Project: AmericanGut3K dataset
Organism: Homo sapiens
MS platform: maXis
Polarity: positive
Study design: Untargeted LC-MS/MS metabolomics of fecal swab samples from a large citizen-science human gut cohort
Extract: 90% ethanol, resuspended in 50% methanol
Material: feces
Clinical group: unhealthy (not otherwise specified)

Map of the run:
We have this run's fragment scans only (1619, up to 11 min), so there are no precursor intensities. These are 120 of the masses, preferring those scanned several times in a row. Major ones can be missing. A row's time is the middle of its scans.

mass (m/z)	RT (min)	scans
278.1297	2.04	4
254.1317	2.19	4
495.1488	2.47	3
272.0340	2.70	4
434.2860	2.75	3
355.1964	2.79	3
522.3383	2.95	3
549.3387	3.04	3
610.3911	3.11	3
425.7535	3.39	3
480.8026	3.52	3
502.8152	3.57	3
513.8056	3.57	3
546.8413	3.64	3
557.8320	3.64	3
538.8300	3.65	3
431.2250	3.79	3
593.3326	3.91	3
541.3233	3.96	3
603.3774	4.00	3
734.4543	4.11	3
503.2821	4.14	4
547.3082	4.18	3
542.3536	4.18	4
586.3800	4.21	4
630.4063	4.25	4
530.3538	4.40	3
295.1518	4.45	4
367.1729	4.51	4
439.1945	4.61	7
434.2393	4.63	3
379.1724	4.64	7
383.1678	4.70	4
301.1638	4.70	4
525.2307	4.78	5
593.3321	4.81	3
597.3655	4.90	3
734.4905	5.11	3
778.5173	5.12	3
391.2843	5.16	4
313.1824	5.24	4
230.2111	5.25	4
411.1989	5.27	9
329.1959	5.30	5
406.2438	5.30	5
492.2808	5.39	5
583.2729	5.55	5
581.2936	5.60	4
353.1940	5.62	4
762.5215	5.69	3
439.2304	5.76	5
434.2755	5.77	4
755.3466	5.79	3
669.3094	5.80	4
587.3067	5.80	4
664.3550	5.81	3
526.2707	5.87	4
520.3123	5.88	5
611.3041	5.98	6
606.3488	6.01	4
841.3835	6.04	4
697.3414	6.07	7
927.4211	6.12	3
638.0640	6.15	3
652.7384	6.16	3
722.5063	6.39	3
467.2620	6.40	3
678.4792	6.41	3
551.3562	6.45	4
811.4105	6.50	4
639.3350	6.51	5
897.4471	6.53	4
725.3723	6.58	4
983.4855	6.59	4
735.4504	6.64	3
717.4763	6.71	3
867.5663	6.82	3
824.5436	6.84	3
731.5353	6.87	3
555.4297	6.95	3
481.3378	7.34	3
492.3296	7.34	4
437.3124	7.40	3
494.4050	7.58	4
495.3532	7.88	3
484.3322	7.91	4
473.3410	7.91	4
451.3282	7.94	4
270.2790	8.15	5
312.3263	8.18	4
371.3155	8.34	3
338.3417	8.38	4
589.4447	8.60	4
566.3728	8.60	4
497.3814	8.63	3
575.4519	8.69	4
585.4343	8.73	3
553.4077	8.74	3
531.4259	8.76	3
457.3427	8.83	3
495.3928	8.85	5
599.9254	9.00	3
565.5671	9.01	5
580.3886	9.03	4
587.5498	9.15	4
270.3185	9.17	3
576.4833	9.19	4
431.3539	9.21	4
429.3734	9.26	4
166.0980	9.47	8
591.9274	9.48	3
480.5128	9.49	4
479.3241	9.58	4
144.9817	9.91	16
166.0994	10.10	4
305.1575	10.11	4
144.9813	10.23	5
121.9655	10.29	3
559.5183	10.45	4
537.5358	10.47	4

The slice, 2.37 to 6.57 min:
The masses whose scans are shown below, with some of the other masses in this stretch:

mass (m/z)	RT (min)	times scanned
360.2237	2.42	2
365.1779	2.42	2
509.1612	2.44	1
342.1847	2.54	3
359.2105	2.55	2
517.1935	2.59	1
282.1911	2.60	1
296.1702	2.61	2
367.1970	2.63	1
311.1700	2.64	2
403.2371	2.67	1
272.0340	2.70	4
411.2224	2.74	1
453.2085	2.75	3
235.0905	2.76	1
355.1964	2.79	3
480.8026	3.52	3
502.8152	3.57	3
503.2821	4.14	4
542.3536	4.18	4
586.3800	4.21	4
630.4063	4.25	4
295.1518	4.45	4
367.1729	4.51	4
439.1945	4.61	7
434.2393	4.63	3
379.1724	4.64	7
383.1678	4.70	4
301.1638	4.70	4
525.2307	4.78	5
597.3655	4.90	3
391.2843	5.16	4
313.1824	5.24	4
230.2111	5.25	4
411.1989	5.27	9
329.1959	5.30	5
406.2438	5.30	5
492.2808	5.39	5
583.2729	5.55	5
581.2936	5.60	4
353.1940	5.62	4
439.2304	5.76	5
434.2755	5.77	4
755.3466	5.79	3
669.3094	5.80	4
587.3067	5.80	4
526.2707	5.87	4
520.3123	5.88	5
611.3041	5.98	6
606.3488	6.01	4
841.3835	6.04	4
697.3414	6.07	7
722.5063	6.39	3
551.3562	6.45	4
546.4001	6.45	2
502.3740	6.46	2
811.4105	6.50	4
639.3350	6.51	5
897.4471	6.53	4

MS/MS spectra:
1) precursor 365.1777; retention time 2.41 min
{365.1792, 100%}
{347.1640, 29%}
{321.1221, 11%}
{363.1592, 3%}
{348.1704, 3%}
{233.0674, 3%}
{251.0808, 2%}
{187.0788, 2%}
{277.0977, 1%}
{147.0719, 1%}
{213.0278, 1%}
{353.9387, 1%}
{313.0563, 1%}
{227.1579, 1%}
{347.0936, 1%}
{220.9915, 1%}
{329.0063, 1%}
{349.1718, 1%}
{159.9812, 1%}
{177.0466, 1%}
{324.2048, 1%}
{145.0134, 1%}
[M+H]+ of C21H21FN4O; best candidate, uncertain: Cc1ccc(C2C=C(c3ccc(F)cc3)Nc3nc(CCCO)nn32)cc1. A better scan would help confirm this.
Structure candidates for C21H21FN4O [M+H]+, most likely first:
Cc1ccc(C2C=C(c3ccc(F)cc3)Nc3nc(CCCO)nn32)cc1 (52%)
something else (48%)
Assigned peaks:
347.1640 = C21H20FN4+ (loss of H2O)
365.1792 = C21H22FN4O+ precursor

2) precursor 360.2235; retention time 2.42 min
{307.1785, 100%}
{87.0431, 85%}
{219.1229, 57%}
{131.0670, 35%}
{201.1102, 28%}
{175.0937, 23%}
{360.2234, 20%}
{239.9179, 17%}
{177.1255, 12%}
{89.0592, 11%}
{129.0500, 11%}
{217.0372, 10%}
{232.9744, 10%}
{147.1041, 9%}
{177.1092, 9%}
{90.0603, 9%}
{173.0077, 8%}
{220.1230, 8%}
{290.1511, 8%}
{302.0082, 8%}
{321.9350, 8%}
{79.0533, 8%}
Low-mass fragments fit 89.0592 C4H9O2+, 87.0431 C4H7O2+, 79.0533 C6H7+. No confident formula. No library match.

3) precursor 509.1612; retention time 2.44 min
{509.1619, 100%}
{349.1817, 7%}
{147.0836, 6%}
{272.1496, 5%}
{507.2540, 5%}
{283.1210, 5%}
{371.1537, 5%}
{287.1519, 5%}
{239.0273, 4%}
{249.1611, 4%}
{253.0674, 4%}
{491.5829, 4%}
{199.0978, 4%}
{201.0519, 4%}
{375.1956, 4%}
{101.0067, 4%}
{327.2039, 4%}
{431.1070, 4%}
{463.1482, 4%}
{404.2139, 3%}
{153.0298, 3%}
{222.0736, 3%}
Best ion formula, uncertain: C22H30NaO12+. A better scan would help confirm this.

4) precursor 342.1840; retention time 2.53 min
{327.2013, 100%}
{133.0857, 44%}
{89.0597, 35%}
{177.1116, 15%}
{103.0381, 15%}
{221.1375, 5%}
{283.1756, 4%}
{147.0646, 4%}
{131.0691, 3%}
Probably not a sample metabolite as such: magnesium adduct ion, MgC18H28N3S+.

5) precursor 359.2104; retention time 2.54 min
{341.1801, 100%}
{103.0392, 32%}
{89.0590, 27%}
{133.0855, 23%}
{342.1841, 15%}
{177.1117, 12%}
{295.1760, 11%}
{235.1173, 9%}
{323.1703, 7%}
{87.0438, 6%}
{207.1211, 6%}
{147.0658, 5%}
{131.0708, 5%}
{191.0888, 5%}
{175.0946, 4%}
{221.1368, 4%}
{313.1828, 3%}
Probably not a sample metabolite as such: magnesium adduct ion, MgC17H35O4S+.

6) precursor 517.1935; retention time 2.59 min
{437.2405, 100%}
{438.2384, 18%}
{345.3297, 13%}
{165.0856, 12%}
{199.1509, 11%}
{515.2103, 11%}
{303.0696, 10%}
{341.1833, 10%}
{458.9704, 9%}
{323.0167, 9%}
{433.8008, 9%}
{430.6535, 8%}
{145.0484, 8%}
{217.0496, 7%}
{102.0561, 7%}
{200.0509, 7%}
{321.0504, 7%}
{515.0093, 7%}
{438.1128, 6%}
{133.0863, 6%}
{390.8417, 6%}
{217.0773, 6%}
Best ion formula, uncertain: C18H38NaO13S+. Another ion of the same compound would help confirm this. Much of the strong signal is not assigned to this ion.

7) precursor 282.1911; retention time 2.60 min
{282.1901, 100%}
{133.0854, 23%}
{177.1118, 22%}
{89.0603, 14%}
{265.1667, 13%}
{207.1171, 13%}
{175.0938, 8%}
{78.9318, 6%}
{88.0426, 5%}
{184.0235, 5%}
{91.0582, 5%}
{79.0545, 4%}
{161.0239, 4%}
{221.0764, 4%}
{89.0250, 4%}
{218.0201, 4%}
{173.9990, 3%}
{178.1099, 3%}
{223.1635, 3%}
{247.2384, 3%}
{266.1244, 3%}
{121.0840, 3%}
Best ion formula, uncertain: C12H28NO6+.

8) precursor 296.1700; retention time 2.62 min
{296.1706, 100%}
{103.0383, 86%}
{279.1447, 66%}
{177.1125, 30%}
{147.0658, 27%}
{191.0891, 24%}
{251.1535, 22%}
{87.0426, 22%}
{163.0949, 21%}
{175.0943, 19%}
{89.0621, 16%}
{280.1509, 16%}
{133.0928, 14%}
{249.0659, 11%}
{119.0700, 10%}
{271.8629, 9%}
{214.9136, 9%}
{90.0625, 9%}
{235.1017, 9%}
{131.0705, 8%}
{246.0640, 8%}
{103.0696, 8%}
[M+NH4]+ of C12H22O7; best candidate, uncertain: 1,4,7,10,13,16-hexaoxacyclooctadecan-2-one, O=C1COCCOCCOCCOCCOCCO1. A better scan would help confirm this.
Structure candidates for C12H22O7 [M+NH4]+, most likely first:
1,4,7,10,13,16-hexaoxacyclooctadecan-2-one, O=C1COCCOCCOCCOCCOCCO1 (60%)
something else (40%)
Assigned peaks:
103.0383 = C4H7O3+
119.0700 = C5H11O3+
131.0705 = C6H11O3+
147.0658 = C6H11O4+
279.1447 = C12H23O7+ (loss of NH3)
296.1706 = C12H26NO7+ precursor

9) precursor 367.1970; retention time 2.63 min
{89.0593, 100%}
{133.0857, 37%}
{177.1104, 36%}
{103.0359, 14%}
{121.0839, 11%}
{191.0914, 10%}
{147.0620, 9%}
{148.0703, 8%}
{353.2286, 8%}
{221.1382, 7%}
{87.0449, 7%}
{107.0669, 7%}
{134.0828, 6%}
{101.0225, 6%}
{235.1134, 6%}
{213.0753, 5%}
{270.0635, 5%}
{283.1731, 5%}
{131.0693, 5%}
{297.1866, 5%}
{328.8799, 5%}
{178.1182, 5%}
Likely formula C16H30O9 ([M+H]+, ion C16H31O9+).
Assigned peaks:
89.0593 = C4H9O2+
101.0225 = C4H5O3+
131.0693 = C6H11O3+
191.0914 = C8H15O5+
221.1382 = C10H21O5+
283.1731 = C12H27O7+ (loss of C4H4O2)

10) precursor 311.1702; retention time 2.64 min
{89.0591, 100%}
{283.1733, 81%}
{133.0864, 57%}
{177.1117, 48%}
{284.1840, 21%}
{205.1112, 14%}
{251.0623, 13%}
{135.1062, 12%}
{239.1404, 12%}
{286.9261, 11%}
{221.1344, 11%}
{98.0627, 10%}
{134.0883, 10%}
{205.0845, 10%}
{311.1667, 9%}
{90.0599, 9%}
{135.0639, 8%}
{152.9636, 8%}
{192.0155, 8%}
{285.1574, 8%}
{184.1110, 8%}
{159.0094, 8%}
Likely formula C13H26O8 ([M+H]+, ion C13H27O8+). A better scan would help confirm this.
Structure candidates for C13H26O8 [M+H]+, most likely first:
O=C(O)CCOCCOCCOCCOCCOCCO (21%)
COC(=O)COCCOCCOCCOCCOCCO (11%)
O=COCCOCCOCCOCCOCCOCCO (4%)
something else (64%)
Assigned peaks:
89.0591 = C4H9O2+
135.0639 = C5H11O4+
283.1733 = C12H27O7+ (loss of CO)
311.1667 = C13H27O8+ precursor

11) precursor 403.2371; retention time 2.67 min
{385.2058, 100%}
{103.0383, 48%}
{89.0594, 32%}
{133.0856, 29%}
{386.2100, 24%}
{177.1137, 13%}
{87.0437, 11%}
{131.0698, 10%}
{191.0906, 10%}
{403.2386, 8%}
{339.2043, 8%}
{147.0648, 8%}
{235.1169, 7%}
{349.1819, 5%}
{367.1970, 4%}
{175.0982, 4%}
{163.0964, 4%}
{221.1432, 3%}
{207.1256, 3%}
Probably not a sample metabolite as such: magnesium adduct ion, MgC14H36N4O6Na+.

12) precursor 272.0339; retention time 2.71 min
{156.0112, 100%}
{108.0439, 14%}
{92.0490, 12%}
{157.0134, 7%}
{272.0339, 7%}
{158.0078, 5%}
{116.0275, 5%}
[M+H]+ of C9H10N4O2S2; best candidate, uncertain: sulfamethizole, Cc1nnc(NS(=O)(=O)c2ccc(N)cc2)s1. The selected precursor is its M+1 isotope peak.

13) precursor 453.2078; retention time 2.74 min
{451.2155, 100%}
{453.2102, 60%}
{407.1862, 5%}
Best ion formula, uncertain: C24H31F2O6+. A better scan would help confirm this. Much of the strong signal is not assigned to this ion.

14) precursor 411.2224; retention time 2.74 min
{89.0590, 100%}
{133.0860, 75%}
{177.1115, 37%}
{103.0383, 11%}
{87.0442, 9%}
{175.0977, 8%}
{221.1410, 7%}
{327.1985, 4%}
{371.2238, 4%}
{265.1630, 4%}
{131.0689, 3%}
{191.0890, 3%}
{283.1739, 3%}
Best ion formula, uncertain: C18H35O10+. Another ion of the same compound would help confirm this.
Assigned peaks:
87.0442 = C4H7O2+
89.0590 = C4H9O2+
103.0383 = C4H7O3+
327.1985 = C14H31O8+ (loss of C4H4O2)

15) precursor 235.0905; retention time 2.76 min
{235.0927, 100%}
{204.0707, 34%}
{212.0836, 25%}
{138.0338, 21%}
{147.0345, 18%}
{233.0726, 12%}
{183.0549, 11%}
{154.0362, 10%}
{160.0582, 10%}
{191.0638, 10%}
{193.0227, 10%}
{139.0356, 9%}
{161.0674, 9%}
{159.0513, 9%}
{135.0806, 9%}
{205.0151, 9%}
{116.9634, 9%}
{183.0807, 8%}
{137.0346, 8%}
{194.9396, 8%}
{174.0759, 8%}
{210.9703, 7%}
Losses from the precursor: C2H5NO2 to 160.0582. Low-mass fragments fit 135.0806 C9H11O+. No confident formula. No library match.

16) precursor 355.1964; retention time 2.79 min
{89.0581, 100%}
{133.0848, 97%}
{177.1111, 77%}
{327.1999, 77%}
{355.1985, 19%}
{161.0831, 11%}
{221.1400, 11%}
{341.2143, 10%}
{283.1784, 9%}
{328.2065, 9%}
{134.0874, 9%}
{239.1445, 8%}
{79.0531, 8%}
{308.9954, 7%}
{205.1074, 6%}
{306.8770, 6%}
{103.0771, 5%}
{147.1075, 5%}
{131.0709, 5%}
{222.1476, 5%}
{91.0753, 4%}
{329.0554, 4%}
Best ion formula, uncertain: C15H31O9+. A better scan would help confirm this.
Structure candidates for C15H30O9 [M+H]+, most likely first:
O=C(O)CCOCCOCCOCCOCCOCCOCCO (27%)
COC(=O)COCCOCCOCCOCCOCCOCCO (7%)
something else (66%)
Assigned peaks:
79.0531 = C6H7+
91.0753 = C4H11O2+
131.0709 = C6H11O3+
205.1074 = C9H17O5+
327.1999 = C14H31O8+ (loss of CO)
355.1985 = C15H31O9+ precursor

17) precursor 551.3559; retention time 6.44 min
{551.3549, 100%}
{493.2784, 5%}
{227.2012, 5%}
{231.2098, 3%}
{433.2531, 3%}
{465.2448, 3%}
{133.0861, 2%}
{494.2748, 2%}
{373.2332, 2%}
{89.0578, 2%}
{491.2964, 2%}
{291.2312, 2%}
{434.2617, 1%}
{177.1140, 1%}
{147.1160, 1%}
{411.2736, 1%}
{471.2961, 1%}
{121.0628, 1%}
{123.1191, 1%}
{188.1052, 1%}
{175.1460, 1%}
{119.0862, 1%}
Best ion formula, uncertain: C29H52NaO8+. Another ion of the same compound would help confirm this.
Assigned peaks:
119.0862 = C9H11+
121.0628 = C6H10NaO+
147.1160 = C11H15+
227.2012 = C14H27O2+
231.2098 = C17H27+
291.2312 = C19H31O2+
373.2332 = C21H34NaO4+
411.2736 = C23H39O6+
433.2531 = C23H38NaO6+
434.2617 = C23H39NaO6+•
465.2448 = C23H38NaO8+ (loss of C6H14)
471.2961 = C25H43O8+ (loss of C4H9Na)
491.2964 = C26H44NaO7+ (loss of C3H8O)
493.2784 = C25H42NaO8+ (loss of C4H10)
551.3549 = C29H52NaO8+ precursor

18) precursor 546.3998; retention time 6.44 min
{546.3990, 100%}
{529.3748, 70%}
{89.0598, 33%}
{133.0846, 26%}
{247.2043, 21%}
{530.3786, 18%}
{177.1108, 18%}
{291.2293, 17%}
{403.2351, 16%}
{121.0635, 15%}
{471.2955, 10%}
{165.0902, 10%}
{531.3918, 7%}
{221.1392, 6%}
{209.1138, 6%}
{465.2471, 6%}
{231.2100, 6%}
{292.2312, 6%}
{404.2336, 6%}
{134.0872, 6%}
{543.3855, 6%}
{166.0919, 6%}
Likely formula C29H52O8 ([M+NH4]+, ion C29H56NO8+).
Structure candidates for C29H52O8 [M+NH4]+, most likely first:
CCCCCCC(C)(C)c1ccc(OCCOCCOCCOCCOCCOCCOCCO)cc1 (21%)
CCCCCCCCCc1ccc(OCCOCCOCCOCCOCCOCCOCCO)cc1 (12%)
something else (67%)
Assigned peaks:
165.0902 = C10H13O2+
231.2100 = C17H27+
247.2043 = C17H27O+
529.3748 = C29H53O8+ (loss of NH3)
546.3990 = C29H56NO8+ precursor

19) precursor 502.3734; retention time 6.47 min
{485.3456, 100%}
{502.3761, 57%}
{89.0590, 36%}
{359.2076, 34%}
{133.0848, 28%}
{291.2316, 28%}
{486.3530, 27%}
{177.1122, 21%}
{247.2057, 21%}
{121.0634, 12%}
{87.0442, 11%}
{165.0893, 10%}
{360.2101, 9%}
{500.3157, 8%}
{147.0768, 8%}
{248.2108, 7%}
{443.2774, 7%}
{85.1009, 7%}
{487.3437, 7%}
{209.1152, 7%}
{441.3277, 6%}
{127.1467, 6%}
Likely formula C27H48O7 ([M+NH4]+, ion C27H52NO7+).
Structure candidates for C27H48O7 [M+NH4]+, most likely first:
CCCCCCC(C)(C)c1ccc(OCCOCCOCCOCCOCCOCCO)cc1 (50%)
something else (50%)
Assigned peaks:
85.1009 = C6H13+
87.0442 = C4H7O2+
247.2057 = C17H27O+
359.2076 = C18H31O7+
485.3456 = C27H49O7+ (loss of NH3)
502.3761 = C27H52NO7+ precursor

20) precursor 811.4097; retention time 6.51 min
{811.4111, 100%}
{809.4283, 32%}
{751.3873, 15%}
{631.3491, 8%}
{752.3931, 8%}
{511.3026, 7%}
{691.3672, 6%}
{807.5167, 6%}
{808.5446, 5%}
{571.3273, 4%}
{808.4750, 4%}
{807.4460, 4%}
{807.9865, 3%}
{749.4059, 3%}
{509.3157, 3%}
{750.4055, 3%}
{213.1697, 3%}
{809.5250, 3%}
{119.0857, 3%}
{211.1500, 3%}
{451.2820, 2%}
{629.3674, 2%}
Best ion formula, uncertain: C39H64NaO16+. A better scan would help confirm this.

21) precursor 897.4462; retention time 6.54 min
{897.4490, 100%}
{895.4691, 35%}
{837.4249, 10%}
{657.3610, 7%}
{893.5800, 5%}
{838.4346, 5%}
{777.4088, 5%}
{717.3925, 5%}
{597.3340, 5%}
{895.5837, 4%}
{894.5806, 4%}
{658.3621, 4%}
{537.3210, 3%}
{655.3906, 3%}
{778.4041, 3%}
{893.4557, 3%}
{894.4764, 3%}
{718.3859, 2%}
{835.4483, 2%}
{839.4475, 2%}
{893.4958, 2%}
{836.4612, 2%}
Best ion formula, uncertain: C43H70NaO18+. A better scan would help confirm this.

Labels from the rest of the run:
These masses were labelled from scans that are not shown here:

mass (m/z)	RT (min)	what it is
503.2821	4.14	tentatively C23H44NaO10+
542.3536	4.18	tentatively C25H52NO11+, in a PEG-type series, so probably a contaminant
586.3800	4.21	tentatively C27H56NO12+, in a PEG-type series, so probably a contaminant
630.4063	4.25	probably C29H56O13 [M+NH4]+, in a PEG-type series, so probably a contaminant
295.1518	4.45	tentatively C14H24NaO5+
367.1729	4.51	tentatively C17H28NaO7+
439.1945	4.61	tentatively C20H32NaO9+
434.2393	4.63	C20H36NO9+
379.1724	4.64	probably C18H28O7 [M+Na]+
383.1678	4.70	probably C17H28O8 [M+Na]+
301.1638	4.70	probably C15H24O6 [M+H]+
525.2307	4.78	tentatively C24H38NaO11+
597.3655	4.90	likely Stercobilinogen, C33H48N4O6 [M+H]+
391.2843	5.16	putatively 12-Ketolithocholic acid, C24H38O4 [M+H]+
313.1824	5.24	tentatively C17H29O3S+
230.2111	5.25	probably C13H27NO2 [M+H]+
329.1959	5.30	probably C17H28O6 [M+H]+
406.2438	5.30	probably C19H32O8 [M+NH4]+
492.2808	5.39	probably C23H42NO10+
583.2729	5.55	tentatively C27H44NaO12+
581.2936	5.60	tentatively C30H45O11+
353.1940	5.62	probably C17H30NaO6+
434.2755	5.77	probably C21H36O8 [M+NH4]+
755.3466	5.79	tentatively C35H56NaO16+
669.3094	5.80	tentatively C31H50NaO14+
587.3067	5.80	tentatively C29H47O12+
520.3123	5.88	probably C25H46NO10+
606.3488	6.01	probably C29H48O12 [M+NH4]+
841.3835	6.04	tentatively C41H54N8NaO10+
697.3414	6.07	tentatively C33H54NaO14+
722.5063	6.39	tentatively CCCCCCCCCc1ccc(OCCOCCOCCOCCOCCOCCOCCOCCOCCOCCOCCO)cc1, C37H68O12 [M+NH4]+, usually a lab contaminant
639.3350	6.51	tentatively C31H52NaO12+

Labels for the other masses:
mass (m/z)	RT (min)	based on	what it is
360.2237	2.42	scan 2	unknown
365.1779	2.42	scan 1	tentatively Cc1ccc(C2C=C(c3ccc(F)cc3)Nc3nc(CCCO)nn32)cc1, C21H21FN4O [M+H]+
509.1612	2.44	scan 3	tentatively C22H30NaO12+
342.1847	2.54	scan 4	probably a magnesium adduct ion
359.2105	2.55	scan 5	probably a magnesium adduct ion, in a PEG-type series, so probably a contaminant
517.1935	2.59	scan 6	tentatively C18H38NaO13S+ (the spectrum may be mixed)
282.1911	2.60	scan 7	tentatively C12H28NO6+
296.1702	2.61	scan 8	tentatively 1,4,7,10,13,16-hexaoxacyclooctadecan-2-one, C12H22O7 [M+NH4]+, usually a lab contaminant
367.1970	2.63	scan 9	probably C16H30O9 [M+H]+
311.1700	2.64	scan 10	probably C13H26O8 [M+H]+
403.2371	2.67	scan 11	probably a magnesium adduct ion, in a PEG-type series, so probably a contaminant
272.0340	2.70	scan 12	perhaps an isotope peak of C9H11N4O2S2+
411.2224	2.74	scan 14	tentatively C18H35O10+
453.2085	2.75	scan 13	tentatively C24H31F2O6+ (the spectrum may be mixed), in a PEG-type series, so probably a contaminant
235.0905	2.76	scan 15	unknown
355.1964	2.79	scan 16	tentatively C15H31O9+
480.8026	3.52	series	likely an ethoxylated polymer, in a series 44.026 Da apart in neutral mass
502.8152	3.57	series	likely an ethoxylated polymer, in a series 44.026 Da apart in neutral mass
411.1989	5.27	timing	probably [M+Na]+ of the molecule that gives 406.2438 (C19H32O8)
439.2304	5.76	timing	probably [M+Na]+ of the molecule that gives 434.2755 (C21H36O8)
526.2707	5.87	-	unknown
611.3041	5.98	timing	probably [M+Na]+ of the molecule that gives 606.3488 (C29H48O12)
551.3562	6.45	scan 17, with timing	probably [M+Na]+ of the molecule that gives 546.4001 (C29H52O8), in a PEG-type series, so probably a contaminant
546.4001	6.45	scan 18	probably C29H52O8 [M+NH4]+, in a PEG-type series, so probably a contaminant
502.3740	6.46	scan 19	probably C27H48O7 [M+NH4]+, in a PEG-type series, so probably a contaminant
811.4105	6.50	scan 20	tentatively C39H64NaO16+
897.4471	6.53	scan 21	tentatively C43H70NaO18+

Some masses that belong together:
- At 5.30 min, 2 masses probably come from one molecule, C19H32O8: 406.2438 [M+NH4]+ and 411.1989 [M+Na]+.
- At 5.77 min, 2 masses probably come from one molecule, C21H36O8: 434.2755 [M+NH4]+ and 439.2304 [M+Na]+.
- At 6.01 min, 2 masses probably come from one molecule, C29H48O12: 606.3488 [M+NH4]+ and 611.3041 [M+Na]+.
- At 6.45 min, 2 masses probably come from one molecule, C29H52O8, in a PEG-type series, so probably a contaminant: 546.4001 [M+NH4]+ and 551.3562 [M+Na]+.